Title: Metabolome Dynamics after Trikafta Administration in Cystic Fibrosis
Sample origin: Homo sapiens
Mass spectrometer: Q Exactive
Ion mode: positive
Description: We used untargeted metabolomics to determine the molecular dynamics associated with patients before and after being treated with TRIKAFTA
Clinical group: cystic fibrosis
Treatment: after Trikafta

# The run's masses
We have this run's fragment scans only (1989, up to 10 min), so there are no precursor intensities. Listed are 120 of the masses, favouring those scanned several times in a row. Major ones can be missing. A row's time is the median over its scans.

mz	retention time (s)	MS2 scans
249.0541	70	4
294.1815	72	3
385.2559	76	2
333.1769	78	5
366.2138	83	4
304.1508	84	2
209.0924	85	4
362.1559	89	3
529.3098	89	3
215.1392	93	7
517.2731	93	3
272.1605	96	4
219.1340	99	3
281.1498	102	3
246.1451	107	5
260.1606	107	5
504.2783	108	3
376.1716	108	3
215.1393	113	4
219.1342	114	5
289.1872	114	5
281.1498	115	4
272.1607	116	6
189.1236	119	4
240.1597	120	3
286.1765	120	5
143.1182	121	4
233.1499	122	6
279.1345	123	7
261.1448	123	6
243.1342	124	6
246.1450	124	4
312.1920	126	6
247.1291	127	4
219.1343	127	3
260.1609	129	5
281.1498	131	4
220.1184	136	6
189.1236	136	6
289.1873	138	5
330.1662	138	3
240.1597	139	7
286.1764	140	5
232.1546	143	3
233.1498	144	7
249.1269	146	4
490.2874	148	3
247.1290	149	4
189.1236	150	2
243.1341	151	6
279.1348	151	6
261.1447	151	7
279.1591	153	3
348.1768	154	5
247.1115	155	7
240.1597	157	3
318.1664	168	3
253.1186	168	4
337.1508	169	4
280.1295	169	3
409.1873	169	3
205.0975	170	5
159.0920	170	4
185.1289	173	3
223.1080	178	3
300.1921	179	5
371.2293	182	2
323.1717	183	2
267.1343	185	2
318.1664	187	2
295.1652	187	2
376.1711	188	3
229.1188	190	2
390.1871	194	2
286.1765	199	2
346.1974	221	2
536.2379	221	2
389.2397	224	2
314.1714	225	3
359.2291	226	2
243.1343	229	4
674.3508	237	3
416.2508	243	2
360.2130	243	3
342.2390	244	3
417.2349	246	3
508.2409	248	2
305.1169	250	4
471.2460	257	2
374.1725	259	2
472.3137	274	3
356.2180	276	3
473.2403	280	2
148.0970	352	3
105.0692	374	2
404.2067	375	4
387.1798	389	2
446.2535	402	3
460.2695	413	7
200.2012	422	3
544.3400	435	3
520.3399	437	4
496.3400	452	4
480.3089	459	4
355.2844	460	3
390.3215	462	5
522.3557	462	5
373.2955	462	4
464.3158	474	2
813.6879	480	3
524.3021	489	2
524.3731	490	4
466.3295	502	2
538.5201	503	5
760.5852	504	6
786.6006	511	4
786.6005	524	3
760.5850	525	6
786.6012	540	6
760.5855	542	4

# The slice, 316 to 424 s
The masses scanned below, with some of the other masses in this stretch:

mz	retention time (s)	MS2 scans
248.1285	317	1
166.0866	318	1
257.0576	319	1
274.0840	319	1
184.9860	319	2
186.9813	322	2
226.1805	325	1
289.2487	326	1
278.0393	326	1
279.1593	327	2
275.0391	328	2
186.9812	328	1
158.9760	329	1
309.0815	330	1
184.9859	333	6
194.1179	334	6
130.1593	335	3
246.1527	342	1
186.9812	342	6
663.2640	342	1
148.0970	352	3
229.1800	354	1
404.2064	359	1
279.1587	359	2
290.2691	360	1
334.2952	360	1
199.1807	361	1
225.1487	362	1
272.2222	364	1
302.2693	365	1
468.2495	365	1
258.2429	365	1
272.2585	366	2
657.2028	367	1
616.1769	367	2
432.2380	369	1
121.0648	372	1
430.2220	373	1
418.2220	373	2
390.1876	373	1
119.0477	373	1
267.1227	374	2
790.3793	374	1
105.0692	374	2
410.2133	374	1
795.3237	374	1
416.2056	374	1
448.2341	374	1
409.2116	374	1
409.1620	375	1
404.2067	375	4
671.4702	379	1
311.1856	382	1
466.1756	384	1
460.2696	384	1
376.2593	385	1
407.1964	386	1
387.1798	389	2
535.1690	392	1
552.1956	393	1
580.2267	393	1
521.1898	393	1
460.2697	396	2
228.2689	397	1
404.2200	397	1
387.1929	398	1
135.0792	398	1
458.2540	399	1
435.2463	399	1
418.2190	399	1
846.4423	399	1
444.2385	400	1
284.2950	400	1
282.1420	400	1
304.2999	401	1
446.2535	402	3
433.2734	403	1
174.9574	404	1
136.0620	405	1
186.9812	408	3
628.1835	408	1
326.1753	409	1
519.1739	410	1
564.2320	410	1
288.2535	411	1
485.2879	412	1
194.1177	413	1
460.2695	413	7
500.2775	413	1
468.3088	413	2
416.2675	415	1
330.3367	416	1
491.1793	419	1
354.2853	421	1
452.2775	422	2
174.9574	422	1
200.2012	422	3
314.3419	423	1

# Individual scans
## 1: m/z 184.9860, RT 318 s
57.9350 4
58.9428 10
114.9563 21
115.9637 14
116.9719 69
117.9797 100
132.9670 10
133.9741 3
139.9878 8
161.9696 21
Reads as inorganic or metal-containing ion.

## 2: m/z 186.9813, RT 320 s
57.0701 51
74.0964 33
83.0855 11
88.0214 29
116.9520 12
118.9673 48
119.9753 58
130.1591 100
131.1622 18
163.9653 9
Reads as inorganic or metal-containing ion. This scan alone may not settle the call.

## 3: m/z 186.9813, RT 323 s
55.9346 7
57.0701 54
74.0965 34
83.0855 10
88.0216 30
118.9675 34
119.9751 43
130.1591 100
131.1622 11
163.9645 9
Reads as inorganic or metal-containing ion. This scan alone may not settle the call.

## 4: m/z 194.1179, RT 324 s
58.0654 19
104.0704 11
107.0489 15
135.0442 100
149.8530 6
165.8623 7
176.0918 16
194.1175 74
Tentatively (4-carboxyphenyl)methyl-trimethylazanium, C[N+](C)(C)Cc1ccc(C(=O)O)cc1 (C11H16NO2, [M]+).
Candidates for C11H16NO2 [M]+, with the chance of each: (4-carboxyphenyl)methyl-trimethylazanium, C[N+](C)(C)Cc1ccc(C(=O)O)cc1: 56%; (3-carboxyphenyl)methyl-trimethylazanium, C[N+](C)(C)Cc1cccc(C(=O)O)c1: 6%; something else: 38%
Annotated peaks: 58.0654 C3H8N+; 104.0704 C4H10NO2+ (C7H6 lost); 107.0489 C7H7O+ (C4H9NO lost); 135.0442 C8H7O2+ (C3H9N lost); 194.1175 C11H16NO2+ (precursor)

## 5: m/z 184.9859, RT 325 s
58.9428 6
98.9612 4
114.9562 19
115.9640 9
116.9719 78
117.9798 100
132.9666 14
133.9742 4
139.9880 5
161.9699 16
Reads as inorganic or metal-containing ion.

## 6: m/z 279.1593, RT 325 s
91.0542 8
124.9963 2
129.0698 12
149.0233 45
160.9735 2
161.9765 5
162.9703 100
C16H23O4+; most likely C16H22O4 as [M+H]+. No structure assigned. Much of the strong signal is not assigned to this ion.

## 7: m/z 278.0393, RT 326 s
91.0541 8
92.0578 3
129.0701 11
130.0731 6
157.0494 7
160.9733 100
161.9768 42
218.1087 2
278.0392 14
Reads as inorganic or metal-containing ion.

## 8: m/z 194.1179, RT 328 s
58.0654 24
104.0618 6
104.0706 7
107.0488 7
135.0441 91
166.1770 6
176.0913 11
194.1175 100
Tentatively (4-carboxyphenyl)methyl-trimethylazanium, C[N+](C)(C)Cc1ccc(C(=O)O)cc1 (C11H16NO2, [M]+).
Candidates for C11H16NO2 [M]+, with the chance of each: (4-carboxyphenyl)methyl-trimethylazanium, C[N+](C)(C)Cc1ccc(C(=O)O)cc1: 56%; (3-carboxyphenyl)methyl-trimethylazanium, C[N+](C)(C)Cc1cccc(C(=O)O)c1: 6%; something else: 38%
Annotated peaks: 58.0654 C3H8N+; 104.0706 C4H10NO2+ (C7H6 lost); 107.0488 C7H7O+ (C4H9NO lost); 135.0441 C8H7O2+ (C3H9N lost); 194.1175 C11H16NO2+ (precursor)

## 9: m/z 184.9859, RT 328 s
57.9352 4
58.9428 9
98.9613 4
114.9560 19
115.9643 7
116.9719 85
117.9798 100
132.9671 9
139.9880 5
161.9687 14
Reads as inorganic or metal-containing ion.

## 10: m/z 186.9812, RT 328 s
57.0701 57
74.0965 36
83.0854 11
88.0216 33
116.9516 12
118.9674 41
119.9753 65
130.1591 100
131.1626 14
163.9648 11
Reads as inorganic or metal-containing ion. This scan alone may not settle the call.

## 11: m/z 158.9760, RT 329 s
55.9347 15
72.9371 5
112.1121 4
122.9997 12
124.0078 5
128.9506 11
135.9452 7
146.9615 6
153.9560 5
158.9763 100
Mass differences fit HCl to 122.9997.

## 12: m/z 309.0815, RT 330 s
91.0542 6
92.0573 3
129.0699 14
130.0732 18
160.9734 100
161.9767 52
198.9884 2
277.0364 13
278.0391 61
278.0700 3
Mass differences fit CH5N to 278.0391. Low-mass fragments fit 91.0542 C7H7+.

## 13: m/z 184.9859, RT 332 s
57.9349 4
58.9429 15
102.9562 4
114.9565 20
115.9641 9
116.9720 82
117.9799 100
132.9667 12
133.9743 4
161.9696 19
Reads as inorganic or metal-containing ion.

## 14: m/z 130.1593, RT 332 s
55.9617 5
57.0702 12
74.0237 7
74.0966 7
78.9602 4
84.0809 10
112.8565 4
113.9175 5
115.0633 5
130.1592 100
Ion formula C8H20N+; adduct and structure open.

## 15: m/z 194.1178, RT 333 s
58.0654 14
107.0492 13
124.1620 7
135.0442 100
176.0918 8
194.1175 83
Tentatively (4-carboxyphenyl)methyl-trimethylazanium, C[N+](C)(C)Cc1ccc(C(=O)O)cc1 (C11H16NO2, [M]+).
Candidates for C11H16NO2 [M]+, with the chance of each: (4-carboxyphenyl)methyl-trimethylazanium, C[N+](C)(C)Cc1ccc(C(=O)O)cc1: 57%; (3-carboxyphenyl)methyl-trimethylazanium, C[N+](C)(C)Cc1cccc(C(=O)O)c1: 6%; something else: 37%
Annotated peaks: 58.0654 C3H8N+; 107.0492 C7H7O+ (C4H9NO lost); 135.0442 C8H7O2+ (C3H9N lost); 194.1175 C11H16NO2+ (precursor)

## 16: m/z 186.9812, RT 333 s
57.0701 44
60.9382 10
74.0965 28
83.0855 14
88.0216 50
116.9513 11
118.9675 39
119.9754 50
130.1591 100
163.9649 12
Reads as inorganic or metal-containing ion. This scan alone may not settle the call.

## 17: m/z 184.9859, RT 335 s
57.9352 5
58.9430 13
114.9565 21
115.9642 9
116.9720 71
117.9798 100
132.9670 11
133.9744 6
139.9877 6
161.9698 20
Reads as inorganic or metal-containing ion.

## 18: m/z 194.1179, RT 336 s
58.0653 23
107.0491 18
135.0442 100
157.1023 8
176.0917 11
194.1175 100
Tentatively (4-carboxyphenyl)methyl-trimethylazanium, C[N+](C)(C)Cc1ccc(C(=O)O)cc1 (C11H16NO2, [M]+).
Candidates for C11H16NO2 [M]+, with the chance of each: (4-carboxyphenyl)methyl-trimethylazanium, C[N+](C)(C)Cc1ccc(C(=O)O)cc1: 57%; (3-carboxyphenyl)methyl-trimethylazanium, C[N+](C)(C)Cc1cccc(C(=O)O)c1: 6%; something else: 37%
Annotated peaks: 58.0653 C3H8N+; 107.0491 C7H7O+ (C4H9NO lost); 135.0442 C8H7O2+ (C3H9N lost); 194.1175 C11H16NO2+ (precursor)

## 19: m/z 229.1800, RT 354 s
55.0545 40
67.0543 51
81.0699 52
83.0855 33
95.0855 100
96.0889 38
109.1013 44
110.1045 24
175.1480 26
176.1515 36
Ion formula C13H25O3+; adduct and structure open.
Annotated peaks: 55.0545 C4H7+; 67.0543 C5H7+; 81.0699 C6H9+; 83.0855 C6H11+; 95.0855 C7H11+; 109.1013 C8H13+; 175.1480 C13H19+ (3 H2O lost)

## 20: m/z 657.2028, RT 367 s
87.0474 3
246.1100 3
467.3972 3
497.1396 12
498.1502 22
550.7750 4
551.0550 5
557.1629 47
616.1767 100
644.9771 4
Candidate ion formulas, none certain: C42H29N2O6+, score 0.24.

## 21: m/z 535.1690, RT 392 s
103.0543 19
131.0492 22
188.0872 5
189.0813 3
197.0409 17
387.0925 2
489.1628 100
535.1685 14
Tentatively CC(C)(C(=O)O)c1cc2cc(NC(=O)C3(c4ccc5c(c4)OC(F)(F)O5)CC3)c(F)cc2n1CC(O)CO (C26H25F3N2O7, [M+H]+).
Candidates for C26H25F3N2O7 [M+H]+, with the chance of each: CC(C)(C(=O)O)c1cc2cc(NC(=O)C3(c4ccc5c(c4)OC(F)(F)O5)CC3)c(F)cc2n1CC(O)CO: 70%; something else: 30%
Annotated peaks: 103.0543 C8H7+; 131.0492 C9H7O+; 489.1628 C25H24F3N2O5+ (CH2O2 lost); 535.1685 C26H26F3N2O7+ (precursor)

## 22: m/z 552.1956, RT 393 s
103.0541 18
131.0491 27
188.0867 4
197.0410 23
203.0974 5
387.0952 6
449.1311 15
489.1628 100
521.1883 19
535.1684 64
Appears at about the same time as scan 21, and together they fit one molecule, C26H25F3N2O7, as [M+H]+ there and [M+NH4]+ here. Tentatively CC(C)(C(=O)O)c1cc2cc(NC(=O)C3(c4ccc5c(c4)OC(F)(F)O5)CC3)c(F)cc2n1CC(O)CO (C26H25F3N2O7, [M+NH4]+). Class: Indoles and derivatives.
Candidates for C26H25F3N2O7 [M+NH4]+, with the chance of each: CC(C)(C(=O)O)c1cc2cc(NC(=O)C3(c4ccc5c(c4)OC(F)(F)O5)CC3)c(F)cc2n1CC(O)CO: 70%; something else: 30%
Annotated peaks: 103.0541 C8H7+; 131.0491 C9H7O+; 188.0867 C12H11FN+; 203.0974 C12H12FN2+; 489.1628 C25H24F3N2O5+ (CH5NO2 lost); 535.1684 C26H26F3N2O7+ (NH3 lost)

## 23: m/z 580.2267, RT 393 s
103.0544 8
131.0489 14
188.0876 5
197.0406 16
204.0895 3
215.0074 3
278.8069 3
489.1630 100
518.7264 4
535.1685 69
Mass differences fit C2H7N to 535.1685, C3H9NO2 to 489.1630. Low-mass fragments fit 103.0544 C8H7+.

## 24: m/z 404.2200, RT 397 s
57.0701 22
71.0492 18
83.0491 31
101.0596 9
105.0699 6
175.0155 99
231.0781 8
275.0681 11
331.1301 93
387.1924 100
Reads as metal adduct ion.

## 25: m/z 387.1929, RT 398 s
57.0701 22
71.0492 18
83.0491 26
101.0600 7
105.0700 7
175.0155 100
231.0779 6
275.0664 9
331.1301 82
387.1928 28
Ion formula probably C21H27N2O5+.
Annotated peaks: 57.0701 C4H9+; 71.0492 C4H7O+; 83.0491 C5H7O+; 101.0600 C5H9O2+; 105.0700 C8H9+; 275.0664 C13H11N2O5+; 331.1301 C17H19N2O5+ (C4H8 lost); 387.1928 C21H27N2O5+ (precursor)

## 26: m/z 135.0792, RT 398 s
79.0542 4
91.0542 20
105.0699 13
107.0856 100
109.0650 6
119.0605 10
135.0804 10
C9H11O+; most likely C9H10O as [M+H]+. No structure assigned.
Candidates for C9H10O [M+H]+, with the chance of each: Cinnamic alcohol, OCC=Cc1ccccc1: 27%; 2,4-Dimethylbenzaldehyde, Cc1ccc(C=O)c(C)c1: 11%; 2-but-1-en-3-yn-2-ylpent-2-enal, C#CC(=C)C(C=O)=CCC: 3%; something else: 59%
Annotated peaks: 79.0542 C6H7+ (C3H4O lost); 91.0542 C7H7+ (C2H4O lost); 105.0699 C8H9+ (CH2O lost); 107.0856 C8H11+ (CO lost); 109.0650 C7H9O+ (C2H2 lost); 135.0804 C9H11O+ (precursor)

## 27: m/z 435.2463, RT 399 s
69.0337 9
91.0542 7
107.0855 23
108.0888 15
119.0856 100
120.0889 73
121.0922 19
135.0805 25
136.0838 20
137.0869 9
Low-mass fragments fit 135.0805 C9H11O+, 119.0856 C9H11+, 107.0855 C8H11+, 91.0542 C7H7+, 69.0337 C4H5O+.

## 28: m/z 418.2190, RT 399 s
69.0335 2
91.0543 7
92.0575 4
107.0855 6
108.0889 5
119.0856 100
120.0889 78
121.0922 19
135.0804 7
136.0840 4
Candidate ion formulas, none certain: C18H32N3O8+, score 0.35. Low-mass fragments fit 135.0804 C9H11O+, 119.0856 C9H11+, 107.0855 C8H11+, 91.0543 C7H7+.

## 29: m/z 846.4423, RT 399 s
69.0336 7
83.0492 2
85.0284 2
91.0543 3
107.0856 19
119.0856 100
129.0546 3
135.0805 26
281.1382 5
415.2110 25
Low-mass fragments fit 135.0805 C9H11O+, 119.0856 C9H11+, 107.0856 C8H11+, 69.0336 C4H5O+.

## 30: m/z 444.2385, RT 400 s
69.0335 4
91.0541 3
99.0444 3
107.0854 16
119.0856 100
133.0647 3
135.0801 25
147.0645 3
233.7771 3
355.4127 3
Candidate ion formulas, none certain: C25H34NO6+, score 0.87. Under C25H34NO6+: assigned ions: 135.0801 C9H11O+, 119.0856 C9H11+, 107.0854 C8H11+.

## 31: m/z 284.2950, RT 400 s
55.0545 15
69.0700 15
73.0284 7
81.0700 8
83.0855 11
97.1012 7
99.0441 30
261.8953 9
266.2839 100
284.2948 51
Tentatively the lipid SPB 18:1;O (C18H37NO, [M+H]+).
Annotated peaks: 55.0545 C4H7+; 69.0700 C5H9+; 81.0700 C6H9+; 83.0855 C6H11+; 97.1012 C7H13+; 266.2839 C18H36N+ (H2O lost); 284.2948 C18H38NO+ (precursor)

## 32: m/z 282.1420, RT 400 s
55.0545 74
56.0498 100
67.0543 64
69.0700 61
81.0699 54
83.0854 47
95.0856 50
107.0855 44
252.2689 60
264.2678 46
Ion formula C15H21O5+; adduct and structure open. What was isolated is the M+1 isotope of that ion.

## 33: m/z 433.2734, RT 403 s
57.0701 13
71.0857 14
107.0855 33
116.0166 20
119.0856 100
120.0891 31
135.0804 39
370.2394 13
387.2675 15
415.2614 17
Candidate ion formulas, none certain: C21H41N2O5S+, score 0.26. Mass differences fit H2O to 415.2614, CH2O2 to 387.2675. Low-mass fragments fit 135.0804 C9H11O+, 119.0856 C9H11+, 107.0855 C8H11+, 71.0857 C5H11+, 57.0701 C4H9+.

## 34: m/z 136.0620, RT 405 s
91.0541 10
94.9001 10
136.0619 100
Ion formula C5H6N5+; adduct and structure open. This scan alone may not settle the call.

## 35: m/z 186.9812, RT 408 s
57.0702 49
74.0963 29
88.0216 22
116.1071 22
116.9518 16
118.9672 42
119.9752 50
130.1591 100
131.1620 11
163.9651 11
Reads as inorganic or metal-containing ion. This scan alone may not settle the call.

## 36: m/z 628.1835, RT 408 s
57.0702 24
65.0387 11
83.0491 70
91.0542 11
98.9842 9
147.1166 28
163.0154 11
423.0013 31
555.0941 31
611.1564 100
Mass differences fit NH3 to 611.1564. Low-mass fragments fit 147.1166 C11H15+, 91.0542 C7H7+, 83.0491 C5H7O+, 65.0387 C5H5+, 57.0702 C4H9+.

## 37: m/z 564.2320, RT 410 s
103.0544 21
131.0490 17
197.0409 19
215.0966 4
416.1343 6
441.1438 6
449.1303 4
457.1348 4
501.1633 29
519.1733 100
Candidate ion formulas, none certain: C28H35N3NaO8+, score 0.41. Mass differences fit C2H7N to 519.1733. Low-mass fragments fit 103.0544 C8H7+.

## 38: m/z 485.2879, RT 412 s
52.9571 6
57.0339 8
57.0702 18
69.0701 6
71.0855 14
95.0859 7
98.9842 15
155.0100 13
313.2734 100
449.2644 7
Tentatively the lipid LPG 16:0 (C22H45O9P, [M+H]+).
Annotated peaks: 57.0339 C3H5O+; 57.0702 C4H9+; 69.0701 C5H9+; 71.0855 C5H11+; 95.0859 C7H11+; 98.9842 H4O4P+; 155.0100 C3H8O5P+; 313.2734 C19H37O3+

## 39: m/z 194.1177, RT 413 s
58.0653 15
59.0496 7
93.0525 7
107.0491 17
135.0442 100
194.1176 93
Tentatively (4-carboxyphenyl)methyl-trimethylazanium, C[N+](C)(C)Cc1ccc(C(=O)O)cc1 (C11H16NO2, [M]+).
Candidates for C11H16NO2 [M]+, with the chance of each: (4-carboxyphenyl)methyl-trimethylazanium, C[N+](C)(C)Cc1ccc(C(=O)O)cc1: 57%; (3-carboxyphenyl)methyl-trimethylazanium, C[N+](C)(C)Cc1cccc(C(=O)O)c1: 6%; something else: 37%
Annotated peaks: 58.0653 C3H8N+; 59.0496 C3H7O+; 107.0491 C7H7O+ (C4H9NO lost); 135.0442 C8H7O2+ (C3H9N lost); 194.1176 C11H16NO2+ (precursor)

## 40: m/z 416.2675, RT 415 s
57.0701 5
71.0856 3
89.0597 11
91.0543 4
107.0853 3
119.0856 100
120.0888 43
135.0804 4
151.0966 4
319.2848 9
[M+NH4]+ of C18H38O7S; a weak lead is 2-[2-(2-dodecoxyethoxy)ethoxy]ethyl hydrogen sulfate, CCCCCCCCCCCCOCCOCCOCCOS(=O)(=O)O or something close to it.
Annotated peaks: 57.0701 C4H9+; 89.0597 C4H9O2+; 91.0543 C7H7+; 119.0856 C9H11+; 319.2848 C18H39O4+ (H3NO3S lost)

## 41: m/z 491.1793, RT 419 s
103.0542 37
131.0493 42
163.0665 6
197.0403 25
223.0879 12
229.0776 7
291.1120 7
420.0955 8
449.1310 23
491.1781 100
[M+H]+ of C25H25F3N2O5; a weak lead is CC(C)(C)c1cc2cc(NC(=O)C3(c4ccc5c(c4)OC(F)(F)O5)CC3)c(F)cc2n1CC(O)O or something close to it.
Annotated peaks: 103.0542 C8H7+; 131.0493 C9H7O+; 163.0665 C9H8FN2+; 223.0879 C11H12FN2O2+; 291.1120 C18H15N2O2+; 449.1310 C22H20F3N2O5+ (C3H6 lost); 491.1781 C25H26F3N2O5+ (precursor)

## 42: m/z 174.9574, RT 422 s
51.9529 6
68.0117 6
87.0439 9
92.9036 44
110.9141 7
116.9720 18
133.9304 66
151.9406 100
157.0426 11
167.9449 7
Reads as inorganic or metal-containing ion.

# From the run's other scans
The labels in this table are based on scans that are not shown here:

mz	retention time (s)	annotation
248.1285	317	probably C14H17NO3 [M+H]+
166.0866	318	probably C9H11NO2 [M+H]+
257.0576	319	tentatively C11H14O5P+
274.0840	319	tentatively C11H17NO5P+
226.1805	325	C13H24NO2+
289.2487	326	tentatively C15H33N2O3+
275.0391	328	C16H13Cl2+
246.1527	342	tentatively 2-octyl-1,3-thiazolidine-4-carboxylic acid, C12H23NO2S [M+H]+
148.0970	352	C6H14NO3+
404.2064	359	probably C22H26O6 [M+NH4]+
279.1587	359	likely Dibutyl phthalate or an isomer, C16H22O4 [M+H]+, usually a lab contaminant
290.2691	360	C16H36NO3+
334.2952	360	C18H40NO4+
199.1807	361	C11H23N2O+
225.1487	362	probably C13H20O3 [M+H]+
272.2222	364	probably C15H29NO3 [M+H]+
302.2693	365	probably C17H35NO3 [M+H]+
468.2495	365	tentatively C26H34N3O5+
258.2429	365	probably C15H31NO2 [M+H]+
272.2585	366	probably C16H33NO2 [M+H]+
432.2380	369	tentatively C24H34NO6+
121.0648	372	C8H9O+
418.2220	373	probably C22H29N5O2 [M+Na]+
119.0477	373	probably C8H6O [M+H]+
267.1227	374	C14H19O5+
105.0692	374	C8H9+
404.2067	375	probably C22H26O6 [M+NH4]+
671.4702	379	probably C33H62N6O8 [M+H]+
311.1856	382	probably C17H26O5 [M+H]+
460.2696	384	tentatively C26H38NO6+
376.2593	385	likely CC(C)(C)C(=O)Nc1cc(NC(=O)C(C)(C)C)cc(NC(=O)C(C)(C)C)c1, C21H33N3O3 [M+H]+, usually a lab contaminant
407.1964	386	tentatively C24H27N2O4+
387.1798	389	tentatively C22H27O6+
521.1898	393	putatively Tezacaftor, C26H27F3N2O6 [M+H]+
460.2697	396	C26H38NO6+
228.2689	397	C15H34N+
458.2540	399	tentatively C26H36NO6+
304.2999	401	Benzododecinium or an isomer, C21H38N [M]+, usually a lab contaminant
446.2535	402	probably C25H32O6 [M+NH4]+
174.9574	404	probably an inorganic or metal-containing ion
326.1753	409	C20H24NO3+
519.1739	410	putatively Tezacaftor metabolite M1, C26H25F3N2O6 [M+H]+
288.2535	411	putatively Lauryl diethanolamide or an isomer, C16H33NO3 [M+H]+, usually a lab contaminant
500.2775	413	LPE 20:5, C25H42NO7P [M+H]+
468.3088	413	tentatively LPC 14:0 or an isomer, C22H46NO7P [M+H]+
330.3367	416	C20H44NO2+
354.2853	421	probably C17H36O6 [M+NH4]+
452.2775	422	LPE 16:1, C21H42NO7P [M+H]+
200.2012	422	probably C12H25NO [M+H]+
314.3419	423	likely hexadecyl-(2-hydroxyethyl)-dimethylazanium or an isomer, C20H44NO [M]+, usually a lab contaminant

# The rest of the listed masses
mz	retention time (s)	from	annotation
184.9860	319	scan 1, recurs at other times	probably an inorganic or metal-containing ion (perhaps background, or a peak's tail)
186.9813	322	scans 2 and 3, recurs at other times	probably an inorganic or metal-containing ion (perhaps background, or a peak's tail)
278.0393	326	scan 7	probably an inorganic or metal-containing ion
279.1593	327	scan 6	probably C16H22O4 [M+H]+ (the spectrum may be mixed)
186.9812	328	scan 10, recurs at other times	probably an inorganic or metal-containing ion (perhaps background, or a peak's tail)
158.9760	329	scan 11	not assigned
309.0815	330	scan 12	not assigned
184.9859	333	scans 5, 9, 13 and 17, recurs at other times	probably an inorganic or metal-containing ion (perhaps background, or a peak's tail)
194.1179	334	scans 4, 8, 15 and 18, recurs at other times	tentatively (4-carboxyphenyl)methyl-trimethylazanium, C11H16NO2 [M]+, usually a lab contaminant (perhaps background, or a peak's tail)
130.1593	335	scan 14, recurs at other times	probably C8H20N+ (perhaps background, or a peak's tail)
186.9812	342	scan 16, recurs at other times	probably an inorganic or metal-containing ion (perhaps background, or a peak's tail)
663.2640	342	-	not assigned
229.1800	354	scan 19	C13H25O3+
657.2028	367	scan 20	not assigned
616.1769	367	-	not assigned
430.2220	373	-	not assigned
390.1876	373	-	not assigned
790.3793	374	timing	probably [2M+NH4]+ of the molecule that gives 404.2067 (C22H26O6)
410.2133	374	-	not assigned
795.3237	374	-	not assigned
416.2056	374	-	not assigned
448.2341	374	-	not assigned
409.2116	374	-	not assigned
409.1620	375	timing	probably [M+Na]+ of the molecule that gives 404.2067 (C22H26O6)
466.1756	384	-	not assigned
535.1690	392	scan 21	tentatively CC(C)(C(=O)O)c1cc2cc(NC(=O)C3(c4ccc5c(c4)OC(F)(F)O5)CC3)c(F)cc2n1CC(O)CO, C26H25F3N2O7 [M+H]+
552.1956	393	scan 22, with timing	probably [M+NH4]+ of the molecule that gives 535.1690 (C26H25F3N2O7)
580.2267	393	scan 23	not assigned
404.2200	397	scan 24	probably a metal adduct ion
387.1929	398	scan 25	tentatively C21H27N2O5+
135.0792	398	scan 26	probably C9H10O [M+H]+
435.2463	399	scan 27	not assigned
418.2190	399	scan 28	not assigned
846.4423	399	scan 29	not assigned
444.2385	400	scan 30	not assigned
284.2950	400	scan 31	tentatively SPB 18:1;O, C18H37NO [M+H]+
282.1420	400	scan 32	perhaps an isotope peak of C15H21O5+
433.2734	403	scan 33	not assigned
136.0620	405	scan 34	probably C5H6N5+
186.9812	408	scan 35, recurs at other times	probably an inorganic or metal-containing ion (perhaps background, or a peak's tail)
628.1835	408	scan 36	not assigned
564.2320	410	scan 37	not assigned
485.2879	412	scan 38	tentatively LPG 16:0, C22H45O9P [M+H]+
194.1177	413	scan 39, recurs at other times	tentatively (4-carboxyphenyl)methyl-trimethylazanium, C11H16NO2 [M]+, usually a lab contaminant (perhaps background, or a peak's tail)
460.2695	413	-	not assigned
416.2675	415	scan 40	tentatively 2-[2-(2-dodecoxyethoxy)ethoxy]ethyl hydrogen sulfate or an isomer, C18H38O7S [M+NH4]+, usually a lab contaminant
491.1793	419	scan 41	tentatively CC(C)(C)c1cc2cc(NC(=O)C3(c4ccc5c(c4)OC(F)(F)O5)CC3)c(F)cc2n1CC(O)O or an isomer, C25H25F3N2O5 [M+H]+
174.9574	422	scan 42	probably an inorganic or metal-containing ion

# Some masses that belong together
- At 375 s, 3 masses probably come from one molecule, C22H26O6: 404.2067 [M+NH4]+, 409.1620 [M+Na]+ and 790.3793 [2M+NH4]+.
- At 392 s, 2 masses probably come from one molecule, tentatively CC(C)(C(=O)O)c1cc2cc(NC(=O)C3(c4ccc5c(c4)OC(F)(F)O5)CC3)c(F)cc2n1CC(O)CO (C26H25F3N2O7): 535.1690 [M+H]+ and 552.1956 [M+NH4]+.